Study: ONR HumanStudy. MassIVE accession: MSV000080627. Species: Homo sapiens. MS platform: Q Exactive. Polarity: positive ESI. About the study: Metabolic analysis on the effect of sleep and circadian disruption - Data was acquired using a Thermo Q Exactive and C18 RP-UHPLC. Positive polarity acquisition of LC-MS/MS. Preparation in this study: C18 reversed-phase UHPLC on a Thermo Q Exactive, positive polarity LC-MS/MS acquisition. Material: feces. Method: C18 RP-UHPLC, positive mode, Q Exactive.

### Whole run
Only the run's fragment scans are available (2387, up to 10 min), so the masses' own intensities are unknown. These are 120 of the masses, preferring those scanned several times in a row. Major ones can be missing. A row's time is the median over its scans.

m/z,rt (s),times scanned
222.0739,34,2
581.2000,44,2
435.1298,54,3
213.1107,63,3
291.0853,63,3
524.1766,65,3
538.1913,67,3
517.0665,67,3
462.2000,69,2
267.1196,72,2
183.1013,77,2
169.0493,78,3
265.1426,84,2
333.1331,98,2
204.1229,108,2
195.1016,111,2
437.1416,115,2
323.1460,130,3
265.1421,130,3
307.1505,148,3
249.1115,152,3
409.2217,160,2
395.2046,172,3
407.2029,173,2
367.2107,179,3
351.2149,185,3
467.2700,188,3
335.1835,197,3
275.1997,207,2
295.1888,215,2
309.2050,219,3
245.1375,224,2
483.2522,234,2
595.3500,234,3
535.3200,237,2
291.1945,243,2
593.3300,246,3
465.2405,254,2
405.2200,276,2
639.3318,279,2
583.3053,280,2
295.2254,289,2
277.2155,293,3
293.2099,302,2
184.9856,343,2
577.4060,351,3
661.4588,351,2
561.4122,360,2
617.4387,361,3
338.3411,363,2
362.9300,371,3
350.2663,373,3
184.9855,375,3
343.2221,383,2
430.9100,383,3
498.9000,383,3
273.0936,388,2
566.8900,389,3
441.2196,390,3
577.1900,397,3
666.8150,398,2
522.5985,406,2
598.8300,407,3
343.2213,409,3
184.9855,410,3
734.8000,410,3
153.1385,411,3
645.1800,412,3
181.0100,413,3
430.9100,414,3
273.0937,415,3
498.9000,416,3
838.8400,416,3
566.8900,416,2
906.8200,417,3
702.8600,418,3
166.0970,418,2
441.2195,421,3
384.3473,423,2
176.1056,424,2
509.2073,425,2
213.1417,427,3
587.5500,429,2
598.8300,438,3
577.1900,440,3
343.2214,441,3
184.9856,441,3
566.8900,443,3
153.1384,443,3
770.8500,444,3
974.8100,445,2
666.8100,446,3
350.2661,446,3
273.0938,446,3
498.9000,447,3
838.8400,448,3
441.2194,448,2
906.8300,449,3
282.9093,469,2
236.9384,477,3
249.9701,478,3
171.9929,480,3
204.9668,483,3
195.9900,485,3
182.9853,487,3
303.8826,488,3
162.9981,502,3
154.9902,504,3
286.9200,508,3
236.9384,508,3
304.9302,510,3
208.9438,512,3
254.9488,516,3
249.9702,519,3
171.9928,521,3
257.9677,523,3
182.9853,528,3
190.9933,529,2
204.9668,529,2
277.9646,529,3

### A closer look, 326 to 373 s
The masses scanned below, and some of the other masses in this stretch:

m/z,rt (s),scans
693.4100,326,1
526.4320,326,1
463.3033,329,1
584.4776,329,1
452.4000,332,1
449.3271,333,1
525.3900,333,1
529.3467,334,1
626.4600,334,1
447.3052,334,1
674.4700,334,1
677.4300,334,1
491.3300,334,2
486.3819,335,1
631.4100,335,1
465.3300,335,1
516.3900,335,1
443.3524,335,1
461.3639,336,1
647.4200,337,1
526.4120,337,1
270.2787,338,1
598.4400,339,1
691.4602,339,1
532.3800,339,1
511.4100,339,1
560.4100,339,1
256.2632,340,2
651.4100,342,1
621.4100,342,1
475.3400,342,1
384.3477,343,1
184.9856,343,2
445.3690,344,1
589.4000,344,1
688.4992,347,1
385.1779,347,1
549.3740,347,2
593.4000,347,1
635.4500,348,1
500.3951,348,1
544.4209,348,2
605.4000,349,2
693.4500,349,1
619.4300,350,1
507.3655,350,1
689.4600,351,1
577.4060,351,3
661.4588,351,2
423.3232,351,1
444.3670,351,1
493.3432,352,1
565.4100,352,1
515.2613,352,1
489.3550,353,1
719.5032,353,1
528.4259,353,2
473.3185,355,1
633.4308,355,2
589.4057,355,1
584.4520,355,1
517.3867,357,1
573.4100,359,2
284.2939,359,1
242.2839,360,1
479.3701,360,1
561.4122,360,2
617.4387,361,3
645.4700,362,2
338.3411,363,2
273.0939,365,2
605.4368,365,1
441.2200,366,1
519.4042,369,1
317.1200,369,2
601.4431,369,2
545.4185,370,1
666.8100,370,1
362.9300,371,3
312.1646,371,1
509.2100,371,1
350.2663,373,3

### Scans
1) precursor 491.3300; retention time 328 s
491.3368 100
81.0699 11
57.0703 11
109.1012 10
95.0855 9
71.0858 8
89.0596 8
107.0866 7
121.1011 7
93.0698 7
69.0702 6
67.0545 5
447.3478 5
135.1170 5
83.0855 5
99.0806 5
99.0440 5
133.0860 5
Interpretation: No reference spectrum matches. No formula scored well. Low-mass fragments fit 135.1170 C10H15+, 109.1012 C8H13+, 107.0866 C8H11+, 95.0855 C7H11+, 93.0698 C7H9+, 89.0596 C4H9O2+, 83.0855 C6H11+, 81.0699 C6H9+, 71.0858 C5H11+, 69.0702 C5H9+, 67.0545 C5H7+, 57.0703 C4H9+.

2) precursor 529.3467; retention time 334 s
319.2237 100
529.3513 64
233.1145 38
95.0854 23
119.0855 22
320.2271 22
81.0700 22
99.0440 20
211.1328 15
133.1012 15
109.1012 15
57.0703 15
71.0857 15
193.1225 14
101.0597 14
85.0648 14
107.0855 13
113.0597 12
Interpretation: C30H50NaO6+; most likely C30H50O6 as [M+Na]+. No structure assigned. Confidence 0.77.
Peak formulas, by exact mass:
57.0703 C4H9+
71.0857 C5H11+
81.0700 C6H9+
85.0648 C5H9O+
95.0854 C7H11+
99.0440 C5H7O2+
101.0597 C5H9O2+
107.0855 C8H11+
109.1012 C8H13+
113.0597 C6H9O2+
119.0855 C9H11+
133.1012 C10H13+
193.1225 C12H17O2+
211.1328 C12H19O3+
233.1145 C12H18NaO3+
319.2237 C18H32NaO3+
529.3513 precursor

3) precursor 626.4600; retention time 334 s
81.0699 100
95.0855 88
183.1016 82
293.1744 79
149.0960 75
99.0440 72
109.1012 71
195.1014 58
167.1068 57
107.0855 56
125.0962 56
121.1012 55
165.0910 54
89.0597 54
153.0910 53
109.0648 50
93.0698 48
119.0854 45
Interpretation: Best ion formula, uncertain: C35H64NO8+. Confidence 0.67.
Peak formulas, by exact mass:
81.0699 C6H9+
93.0698 C7H9+
95.0855 C7H11+
99.0440 C5H7O2+
107.0855 C8H11+
109.0648 C7H9O+
109.1012 C8H13+
119.0854 C9H11+
153.0910 C9H13O2+
165.0910 C10H13O2+
167.1068 C10H15O2+
183.1016 C10H15O3+
195.1014 C11H15O3+
293.1744 C17H25O4+

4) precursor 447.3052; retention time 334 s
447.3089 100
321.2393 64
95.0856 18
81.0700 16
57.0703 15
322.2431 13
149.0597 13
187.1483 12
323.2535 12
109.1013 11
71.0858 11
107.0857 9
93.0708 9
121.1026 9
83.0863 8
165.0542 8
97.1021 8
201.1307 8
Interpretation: C25H44NaO5+; most likely C25H44O5 as [M+Na]+. No structure assigned. Confidence 0.74.
Peak formulas, by exact mass:
57.0703 C4H9+
71.0858 C5H11+
81.0700 C6H9+
83.0863 C6H11+
93.0708 C7H9+
95.0856 C7H11+
97.1021 C7H13+
107.0857 C8H11+
109.1013 C8H13+
149.0597 C9H9O2+
165.0542 C9H9O3+
187.1483 C14H19+
321.2393 C18H34NaO3+
323.2535 C18H36NaO3+
447.3089 precursor

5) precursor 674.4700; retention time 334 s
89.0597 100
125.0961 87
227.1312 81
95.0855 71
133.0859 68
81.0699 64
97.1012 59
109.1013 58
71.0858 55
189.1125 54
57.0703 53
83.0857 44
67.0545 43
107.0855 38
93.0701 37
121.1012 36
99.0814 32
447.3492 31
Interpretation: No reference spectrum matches. Tentative formulas, best first: C36H69NO8P+ 0.12. Low-mass fragments fit 109.1013 C8H13+, 107.0855 C8H11+, 99.0814 C6H11O+, 97.1012 C7H13+, 95.0855 C7H11+, 93.0701 C7H9+, 89.0597 C4H9O2+, 83.0857 C6H11+, 81.0699 C6H9+, 71.0858 C5H11+, 67.0545 C5H7+, 57.0703 C4H9+.

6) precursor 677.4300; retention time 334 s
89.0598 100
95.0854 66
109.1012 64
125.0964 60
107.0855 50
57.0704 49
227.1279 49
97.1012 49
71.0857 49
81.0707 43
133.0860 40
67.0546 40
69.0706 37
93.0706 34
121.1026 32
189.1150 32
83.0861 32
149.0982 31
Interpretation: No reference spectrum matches. No formula scored well. Low-mass fragments fit 109.1012 C8H13+, 107.0855 C8H11+, 97.1012 C7H13+, 95.0854 C7H11+, 93.0706 C7H9+, 89.0598 C4H9O2+, 83.0861 C6H11+, 81.0707 C6H9+, 71.0857 C5H11+, 69.0706 C5H9+, 67.0546 C5H7+, 57.0704 C4H9+.

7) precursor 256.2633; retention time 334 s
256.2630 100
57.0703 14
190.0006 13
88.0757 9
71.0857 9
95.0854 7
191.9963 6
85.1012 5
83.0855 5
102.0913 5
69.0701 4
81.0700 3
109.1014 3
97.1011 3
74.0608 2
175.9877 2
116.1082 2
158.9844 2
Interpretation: C16H34NO+; most likely C16H33NO as [M+H]+. No structure assigned. Confidence 0.94. Likely class: Fatty Acyls.
Chance of each structure for C16H33NO [M+H]+:
Palmitamide, CCCCCCCCCCCCCCCC(N)=O, p=0.27
not listed, p=0.73
Peak formulas, by exact mass:
57.0703 C4H9+
69.0701 C5H9+
71.0857 C5H11+
74.0608 C3H8NO+
81.0700 C6H9+
83.0855 C6H11+
85.1012 C6H13+
88.0757 C4H10NO+
95.0854 C7H11+
97.1011 C7H13+
102.0913 C5H12NO+
109.1014 C8H13+
116.1082 C6H14NO+
256.2630 precursor

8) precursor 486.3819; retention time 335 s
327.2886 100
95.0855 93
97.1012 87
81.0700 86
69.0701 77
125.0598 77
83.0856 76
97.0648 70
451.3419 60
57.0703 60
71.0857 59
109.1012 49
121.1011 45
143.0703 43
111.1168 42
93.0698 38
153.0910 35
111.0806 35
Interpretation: Best ion formula, uncertain: C27H52NO6+. Confidence 0.59.
Peak formulas, by exact mass:
57.0703 C4H9+
69.0701 C5H9+
71.0857 C5H11+
81.0700 C6H9+
83.0856 C6H11+
93.0698 C7H9+
95.0855 C7H11+
97.0648 C6H9O+
97.1012 C7H13+
109.1012 C8H13+
111.0806 C7H11O+
111.1168 C8H15+
125.0598 C7H9O2+
143.0703 C7H11O3+
153.0910 C9H13O2+
327.2886 C20H39O3+
451.3419 C27H47O5+ (loss of H2O + NH3)

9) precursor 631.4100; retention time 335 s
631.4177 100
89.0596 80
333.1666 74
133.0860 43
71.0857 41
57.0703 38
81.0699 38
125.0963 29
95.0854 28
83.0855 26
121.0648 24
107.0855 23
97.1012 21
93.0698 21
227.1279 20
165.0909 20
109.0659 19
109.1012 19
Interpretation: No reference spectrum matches. No formula scored well. Low-mass fragments fit 109.1012 C8H13+, 109.0659 C7H9O+, 107.0855 C8H11+, 97.1012 C7H13+, 95.0854 C7H11+, 93.0698 C7H9+, 89.0596 C4H9O2+, 83.0855 C6H11+, 81.0699 C6H9+, 71.0857 C5H11+, 57.0703 C4H9+.

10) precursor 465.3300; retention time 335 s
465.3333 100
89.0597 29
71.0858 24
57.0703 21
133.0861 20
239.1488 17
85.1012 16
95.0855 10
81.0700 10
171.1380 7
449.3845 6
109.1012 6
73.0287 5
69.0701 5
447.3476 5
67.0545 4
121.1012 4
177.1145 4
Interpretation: Best ion formula, uncertain: C29H46NaO3+. This ion alone may not settle the call. Confidence 0.70.
Peak formulas, by exact mass:
57.0703 C4H9+
67.0545 C5H7+
69.0701 C5H9+
71.0858 C5H11+
73.0287 C3H5O2+
81.0700 C6H9+
85.1012 C6H13+
95.0855 C7H11+
109.1012 C8H13+
171.1380 C10H19O2+
465.3333 precursor

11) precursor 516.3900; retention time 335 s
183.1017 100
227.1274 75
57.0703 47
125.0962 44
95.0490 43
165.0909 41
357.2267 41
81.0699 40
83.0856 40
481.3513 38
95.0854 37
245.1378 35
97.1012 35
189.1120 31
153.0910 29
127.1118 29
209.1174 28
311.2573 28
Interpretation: Best ion formula, uncertain: C28H54NO7+.
Peak formulas, by exact mass:
57.0703 C4H9+
81.0699 C6H9+
83.0856 C6H11+
95.0490 C6H7O+
95.0854 C7H11+
97.1012 C7H13+
127.1118 C8H15O+
153.0910 C9H13O2+
165.0909 C10H13O2+
183.1017 C10H15O3+
189.1120 C9H17O4+
209.1174 C12H17O3+
227.1274 C12H19O4+
245.1378 C12H21O5+
311.2573 C19H35O3+
357.2267 C19H33O6+
481.3513 C28H49O6+ (loss of H2O + NH3)

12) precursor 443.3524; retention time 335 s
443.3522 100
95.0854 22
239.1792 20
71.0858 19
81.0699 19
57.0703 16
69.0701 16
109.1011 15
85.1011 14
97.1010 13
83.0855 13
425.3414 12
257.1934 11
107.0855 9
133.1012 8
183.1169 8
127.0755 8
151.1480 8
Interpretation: The ion is C29H47O3+. This scan alone may not settle the call. Confidence 0.96.
Peak formulas, by exact mass:
57.0703 C4H9+
69.0701 C5H9+
71.0858 C5H11+
81.0699 C6H9+
83.0855 C6H11+
85.1011 C6H13+
95.0854 C7H11+
97.1010 C7H13+
107.0855 C8H11+
109.1011 C8H13+
127.0755 C7H11O2+
133.1012 C10H13+
151.1480 C11H19+
183.1169 C14H15+
239.1792 C18H23+
425.3414 C29H45O2+ (loss of H2O)
443.3522 precursor

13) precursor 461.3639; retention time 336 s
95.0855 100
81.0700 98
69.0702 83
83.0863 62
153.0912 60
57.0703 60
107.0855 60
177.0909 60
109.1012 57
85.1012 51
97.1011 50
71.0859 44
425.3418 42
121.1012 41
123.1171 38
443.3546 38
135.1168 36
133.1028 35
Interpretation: The ion is C29H49O4+. Confidence 0.99.
Peak formulas, by exact mass:
57.0703 C4H9+
69.0702 C5H9+
71.0859 C5H11+
81.0700 C6H9+
83.0863 C6H11+
85.1012 C6H13+
95.0855 C7H11+
97.1011 C7H13+
107.0855 C8H11+
109.1012 C8H13+
123.1171 C9H15+
135.1168 C10H15+
153.0912 C9H13O2+
177.0909 C11H13O2+
425.3418 C29H45O2+ (loss of 2 H2O)
443.3546 C29H47O3+ (loss of H2O)

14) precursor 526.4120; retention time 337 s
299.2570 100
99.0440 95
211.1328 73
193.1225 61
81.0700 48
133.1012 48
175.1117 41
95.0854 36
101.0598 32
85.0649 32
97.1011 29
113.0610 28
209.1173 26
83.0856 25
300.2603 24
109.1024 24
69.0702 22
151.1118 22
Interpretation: C30H56NO6+; most likely C30H52O6 as [M+NH4]+. No structure assigned. Confidence 0.90.
Peak formulas, by exact mass:
69.0702 C5H9+
81.0700 C6H9+
83.0856 C6H11+
85.0649 C5H9O+
95.0854 C7H11+
97.1011 C7H13+
99.0440 C5H7O2+
101.0598 C5H9O2+
109.1024 C8H13+
133.1012 C10H13+
151.1118 C10H15O+
175.1117 C12H15O+
193.1225 C12H17O2+
209.1173 C12H17O3+
211.1328 C12H19O3+
299.2570 C18H35O3+

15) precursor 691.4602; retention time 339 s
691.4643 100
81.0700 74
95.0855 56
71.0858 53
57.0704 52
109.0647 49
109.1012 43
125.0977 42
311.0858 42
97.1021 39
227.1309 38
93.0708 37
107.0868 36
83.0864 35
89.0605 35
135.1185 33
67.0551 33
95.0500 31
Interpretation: C34H68NaO12+; most likely C34H68O12 as [M+Na]+. No structure assigned. Confidence 0.92. Likely class: Carboxylic acids and derivatives. This ion alone may not settle the call.
Peak formulas, by exact mass:
57.0704 C4H9+
67.0551 C5H7+
71.0858 C5H11+
81.0700 C6H9+
83.0864 C6H11+
89.0605 C4H9O2+
93.0708 C7H9+
95.0500 C6H7O+
95.0855 C7H11+
97.1021 C7H13+
109.0647 C7H9O+
109.1012 C8H13+
691.4643 precursor

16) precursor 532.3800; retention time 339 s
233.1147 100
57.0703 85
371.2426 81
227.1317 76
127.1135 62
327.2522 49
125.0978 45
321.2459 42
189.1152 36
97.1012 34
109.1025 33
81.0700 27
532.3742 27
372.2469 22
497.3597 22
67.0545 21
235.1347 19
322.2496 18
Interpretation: The ion is C28H54NO8+. Confidence 0.98. Likely class: Glycerolipids.
Peak formulas, by exact mass:
57.0703 C4H9+
67.0545 C5H7+
81.0700 C6H9+
97.1012 C7H13+
327.2522 C19H35O4+
371.2426 C20H35O6+

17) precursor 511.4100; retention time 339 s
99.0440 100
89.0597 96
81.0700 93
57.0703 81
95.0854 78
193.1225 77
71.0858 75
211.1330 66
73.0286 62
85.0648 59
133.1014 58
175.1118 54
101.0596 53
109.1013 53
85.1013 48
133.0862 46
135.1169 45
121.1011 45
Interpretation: Best ion formula, uncertain: C29H55N2O5+. Confidence 0.51.
Peak formulas, by exact mass:
57.0703 C4H9+
71.0858 C5H11+
73.0286 C3H5O2+
81.0700 C6H9+
85.0648 C5H9O+
85.1013 C6H13+
95.0854 C7H11+
99.0440 C5H7O2+
101.0596 C5H9O2+
109.1013 C8H13+
133.1014 C10H13+
135.1169 C10H15+
175.1118 C12H15O+
193.1225 C12H17O2+
211.1330 C12H19O3+

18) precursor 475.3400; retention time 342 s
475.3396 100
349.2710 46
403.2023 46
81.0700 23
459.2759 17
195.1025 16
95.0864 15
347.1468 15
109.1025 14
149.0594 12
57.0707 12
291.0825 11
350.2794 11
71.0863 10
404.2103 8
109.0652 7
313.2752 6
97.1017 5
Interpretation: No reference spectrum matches. No formula scored well. Low-mass fragments fit 97.1017 C7H13+, 95.0864 C7H11+, 81.0700 C6H9+, 71.0863 C5H11+, 57.0707 C4H9+.

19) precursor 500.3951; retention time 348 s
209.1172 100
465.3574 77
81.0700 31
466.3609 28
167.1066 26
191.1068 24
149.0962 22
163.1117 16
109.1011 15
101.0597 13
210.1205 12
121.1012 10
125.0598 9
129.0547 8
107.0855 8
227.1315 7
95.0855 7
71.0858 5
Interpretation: C28H54NO6+; most likely C28H50O6 as [M+NH4]+. No structure assigned. Confidence 0.98.
Peak formulas, by exact mass:
71.0858 C5H11+
81.0700 C6H9+
95.0855 C7H11+
101.0597 C5H9O2+
107.0855 C8H11+
109.1011 C8H13+
125.0598 C7H9O2+
129.0547 C6H9O3+
163.1117 C11H15O+
167.1066 C10H15O2+
191.1068 C12H15O2+
209.1172 C12H17O3+
465.3574 C28H49O5+ (loss of H2O + NH3)

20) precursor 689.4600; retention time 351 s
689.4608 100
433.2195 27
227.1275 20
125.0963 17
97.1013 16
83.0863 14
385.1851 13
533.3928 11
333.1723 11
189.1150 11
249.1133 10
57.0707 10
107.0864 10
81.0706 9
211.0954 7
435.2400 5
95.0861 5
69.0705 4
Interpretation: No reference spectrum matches. No formula scored well. Low-mass fragments fit 107.0864 C8H11+, 97.1013 C7H13+, 95.0861 C7H11+, 83.0863 C6H11+, 81.0706 C6H9+, 69.0705 C5H9+, 57.0707 C4H9+.

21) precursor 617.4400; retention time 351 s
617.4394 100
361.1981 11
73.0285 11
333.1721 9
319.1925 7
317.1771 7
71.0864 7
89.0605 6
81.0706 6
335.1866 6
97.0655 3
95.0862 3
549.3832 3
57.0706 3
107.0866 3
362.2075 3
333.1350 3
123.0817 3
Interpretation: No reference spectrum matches. No formula scored well. Low-mass fragments fit 107.0866 C8H11+, 97.0655 C6H9O+, 95.0862 C7H11+, 89.0605 C4H9O2+, 81.0706 C6H9+, 73.0285 C3H5O2+, 71.0864 C5H11+, 57.0706 C4H9+.

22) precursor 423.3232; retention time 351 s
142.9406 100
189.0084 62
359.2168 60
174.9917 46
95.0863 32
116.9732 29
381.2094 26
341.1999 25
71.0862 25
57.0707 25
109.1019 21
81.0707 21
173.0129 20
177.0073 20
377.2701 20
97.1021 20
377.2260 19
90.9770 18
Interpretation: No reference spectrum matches. No formula scored well. Low-mass fragments fit 109.1019 C8H13+, 97.1021 C7H13+, 95.0863 C7H11+, 81.0707 C6H9+, 71.0862 C5H11+, 57.0707 C4H9+.

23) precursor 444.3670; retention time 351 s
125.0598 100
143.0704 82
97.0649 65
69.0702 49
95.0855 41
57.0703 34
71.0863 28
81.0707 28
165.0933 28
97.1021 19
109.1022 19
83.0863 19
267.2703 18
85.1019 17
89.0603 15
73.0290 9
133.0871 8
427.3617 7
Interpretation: C25H50NO5+; most likely C25H46O5 as [M+NH4]+. No structure assigned. Confidence 0.95.
Peak formulas, by exact mass:
57.0703 C4H9+
69.0702 C5H9+
71.0863 C5H11+
73.0290 C3H5O2+
81.0707 C6H9+
83.0863 C6H11+
85.1019 C6H13+
95.0855 C7H11+
97.0649 C6H9O+
97.1021 C7H13+
109.1022 C8H13+
125.0598 C7H9O2+
143.0704 C7H11O3+
267.2703 C18H35O+

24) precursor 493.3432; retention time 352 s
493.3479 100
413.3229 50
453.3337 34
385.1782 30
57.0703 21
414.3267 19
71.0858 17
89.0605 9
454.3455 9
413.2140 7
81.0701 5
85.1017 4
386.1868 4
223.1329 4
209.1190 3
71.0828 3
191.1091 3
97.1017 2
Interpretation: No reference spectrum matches. No formula scored well. Low-mass fragments fit 89.0605 C4H9O2+, 85.1017 C6H13+, 81.0701 C6H9+, 71.0858 C5H11+, 57.0703 C4H9+.

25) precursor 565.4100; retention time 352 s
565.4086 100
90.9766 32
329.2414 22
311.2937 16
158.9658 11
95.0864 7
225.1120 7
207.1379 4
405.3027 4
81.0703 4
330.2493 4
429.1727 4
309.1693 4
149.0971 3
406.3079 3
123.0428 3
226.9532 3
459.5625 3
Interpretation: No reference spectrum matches. No formula scored well. Low-mass fragments fit 95.0864 C7H11+, 81.0703 C6H9+.

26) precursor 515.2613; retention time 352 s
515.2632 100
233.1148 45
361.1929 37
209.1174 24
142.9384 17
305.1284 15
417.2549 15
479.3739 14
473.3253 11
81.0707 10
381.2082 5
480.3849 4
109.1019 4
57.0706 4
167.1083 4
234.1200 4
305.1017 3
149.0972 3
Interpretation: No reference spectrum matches. No formula scored well. Low-mass fragments fit 109.1019 C8H13+, 81.0707 C6H9+, 57.0706 C4H9+.

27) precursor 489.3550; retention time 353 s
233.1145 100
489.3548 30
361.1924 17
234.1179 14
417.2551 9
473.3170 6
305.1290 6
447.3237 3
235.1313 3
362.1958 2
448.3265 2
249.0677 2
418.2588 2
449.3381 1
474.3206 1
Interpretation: C28H50NaO5+; most likely C28H50O5 as [M+Na]+. No structure assigned. Confidence 0.90.
Peak formulas, by exact mass:
233.1145 C12H18NaO3+
489.3548 precursor

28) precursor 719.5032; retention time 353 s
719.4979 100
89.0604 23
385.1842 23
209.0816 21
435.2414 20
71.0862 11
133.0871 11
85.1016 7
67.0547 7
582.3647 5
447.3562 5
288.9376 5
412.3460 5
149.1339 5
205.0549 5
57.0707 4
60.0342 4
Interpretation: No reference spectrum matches. No formula scored well. Low-mass fragments fit 89.0604 C4H9O2+, 85.1016 C6H13+, 71.0862 C5H11+, 67.0547 C5H7+, 57.0707 C4H9+.

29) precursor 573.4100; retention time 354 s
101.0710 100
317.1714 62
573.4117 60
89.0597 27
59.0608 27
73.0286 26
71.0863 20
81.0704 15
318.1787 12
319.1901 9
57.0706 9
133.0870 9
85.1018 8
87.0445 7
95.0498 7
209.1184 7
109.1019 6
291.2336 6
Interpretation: C33H58NaO6+; most likely C33H58O6 as [M+Na]+. No structure assigned. This scan alone may not settle the call. Confidence 0.83.
Peak formulas, by exact mass:
57.0706 C4H9+
71.0863 C5H11+
73.0286 C3H5O2+
81.0704 C6H9+
85.1018 C6H13+
87.0445 C4H7O2+
95.0498 C6H7O+
109.1019 C8H13+
209.1184 C12H17O3+
291.2336 C19H31O2+
317.1714 C17H26NaO4+
573.4117 precursor

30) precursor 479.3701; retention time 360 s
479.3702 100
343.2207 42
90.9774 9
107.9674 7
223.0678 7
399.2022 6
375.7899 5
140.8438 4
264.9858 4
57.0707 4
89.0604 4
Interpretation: Best ion formula, uncertain: C27H52NaO5+. This scan alone may not settle the call.

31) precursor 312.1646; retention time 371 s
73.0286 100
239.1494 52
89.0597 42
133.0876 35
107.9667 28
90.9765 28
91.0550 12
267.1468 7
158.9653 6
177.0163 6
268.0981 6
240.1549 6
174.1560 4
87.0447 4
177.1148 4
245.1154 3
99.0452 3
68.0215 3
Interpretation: The ion is C12H26NO8+. Confidence 0.97. Likely class: Carboxylic acids and derivatives.
Peak formulas, by exact mass:
73.0286 C3H5O2+
89.0597 C4H9O2+
91.0550 C7H7+
239.1494 C10H23O6+ (loss of C2H3NO2)

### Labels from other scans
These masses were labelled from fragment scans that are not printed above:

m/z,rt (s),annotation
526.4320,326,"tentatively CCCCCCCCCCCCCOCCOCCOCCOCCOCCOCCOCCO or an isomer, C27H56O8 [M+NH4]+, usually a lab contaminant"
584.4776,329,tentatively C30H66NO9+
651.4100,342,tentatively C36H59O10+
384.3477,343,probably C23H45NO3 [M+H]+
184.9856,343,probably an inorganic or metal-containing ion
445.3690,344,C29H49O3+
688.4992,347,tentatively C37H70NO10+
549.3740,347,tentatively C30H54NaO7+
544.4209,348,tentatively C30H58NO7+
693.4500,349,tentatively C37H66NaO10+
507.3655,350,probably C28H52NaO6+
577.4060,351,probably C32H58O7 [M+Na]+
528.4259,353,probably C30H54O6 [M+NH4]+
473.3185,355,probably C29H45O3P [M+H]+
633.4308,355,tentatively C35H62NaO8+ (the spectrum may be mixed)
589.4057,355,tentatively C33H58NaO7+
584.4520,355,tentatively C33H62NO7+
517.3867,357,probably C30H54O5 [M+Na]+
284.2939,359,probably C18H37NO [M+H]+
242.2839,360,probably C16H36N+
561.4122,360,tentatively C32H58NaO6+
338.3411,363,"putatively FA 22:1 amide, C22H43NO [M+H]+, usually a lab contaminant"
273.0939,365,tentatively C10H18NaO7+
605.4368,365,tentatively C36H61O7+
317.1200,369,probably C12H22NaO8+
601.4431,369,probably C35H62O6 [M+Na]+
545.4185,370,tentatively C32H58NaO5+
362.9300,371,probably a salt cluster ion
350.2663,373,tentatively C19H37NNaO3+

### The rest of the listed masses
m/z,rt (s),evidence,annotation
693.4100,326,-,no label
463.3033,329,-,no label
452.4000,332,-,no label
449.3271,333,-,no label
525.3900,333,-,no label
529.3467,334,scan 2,probably C30H50O6 [M+Na]+
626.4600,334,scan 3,tentatively C35H64NO8+
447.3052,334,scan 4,probably C25H44O5 [M+Na]+
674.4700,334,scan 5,no label
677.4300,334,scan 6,no label
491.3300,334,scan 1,no label
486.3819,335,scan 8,tentatively C27H52NO6+
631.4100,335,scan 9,no label
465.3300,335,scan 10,tentatively C29H46NaO3+
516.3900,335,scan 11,tentatively C28H54NO7+
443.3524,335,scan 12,probably C29H47O3+
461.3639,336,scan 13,C29H49O4+
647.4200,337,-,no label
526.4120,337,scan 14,probably C30H52O6 [M+NH4]+
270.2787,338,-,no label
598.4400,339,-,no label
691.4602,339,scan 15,probably C34H68O12 [M+Na]+
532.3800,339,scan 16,C28H54NO8+
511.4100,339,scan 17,tentatively C29H55N2O5+
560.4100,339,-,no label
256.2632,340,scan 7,probably C16H33NO [M+H]+
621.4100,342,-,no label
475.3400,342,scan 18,no label
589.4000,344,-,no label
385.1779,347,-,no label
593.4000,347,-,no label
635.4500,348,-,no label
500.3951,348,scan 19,probably C28H50O6 [M+NH4]+
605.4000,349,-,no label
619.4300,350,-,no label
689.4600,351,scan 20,no label
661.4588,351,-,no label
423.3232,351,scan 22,no label
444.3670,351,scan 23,probably C25H46O5 [M+NH4]+
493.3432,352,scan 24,no label
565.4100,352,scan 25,no label
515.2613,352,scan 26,no label
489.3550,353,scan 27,probably C28H50O5 [M+Na]+
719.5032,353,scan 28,no label
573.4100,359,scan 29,probably C33H58O6 [M+Na]+
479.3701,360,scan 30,tentatively C27H52NaO5+
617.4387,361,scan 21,no label
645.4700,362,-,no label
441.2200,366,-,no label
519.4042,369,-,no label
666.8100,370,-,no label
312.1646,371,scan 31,C12H26NO8+
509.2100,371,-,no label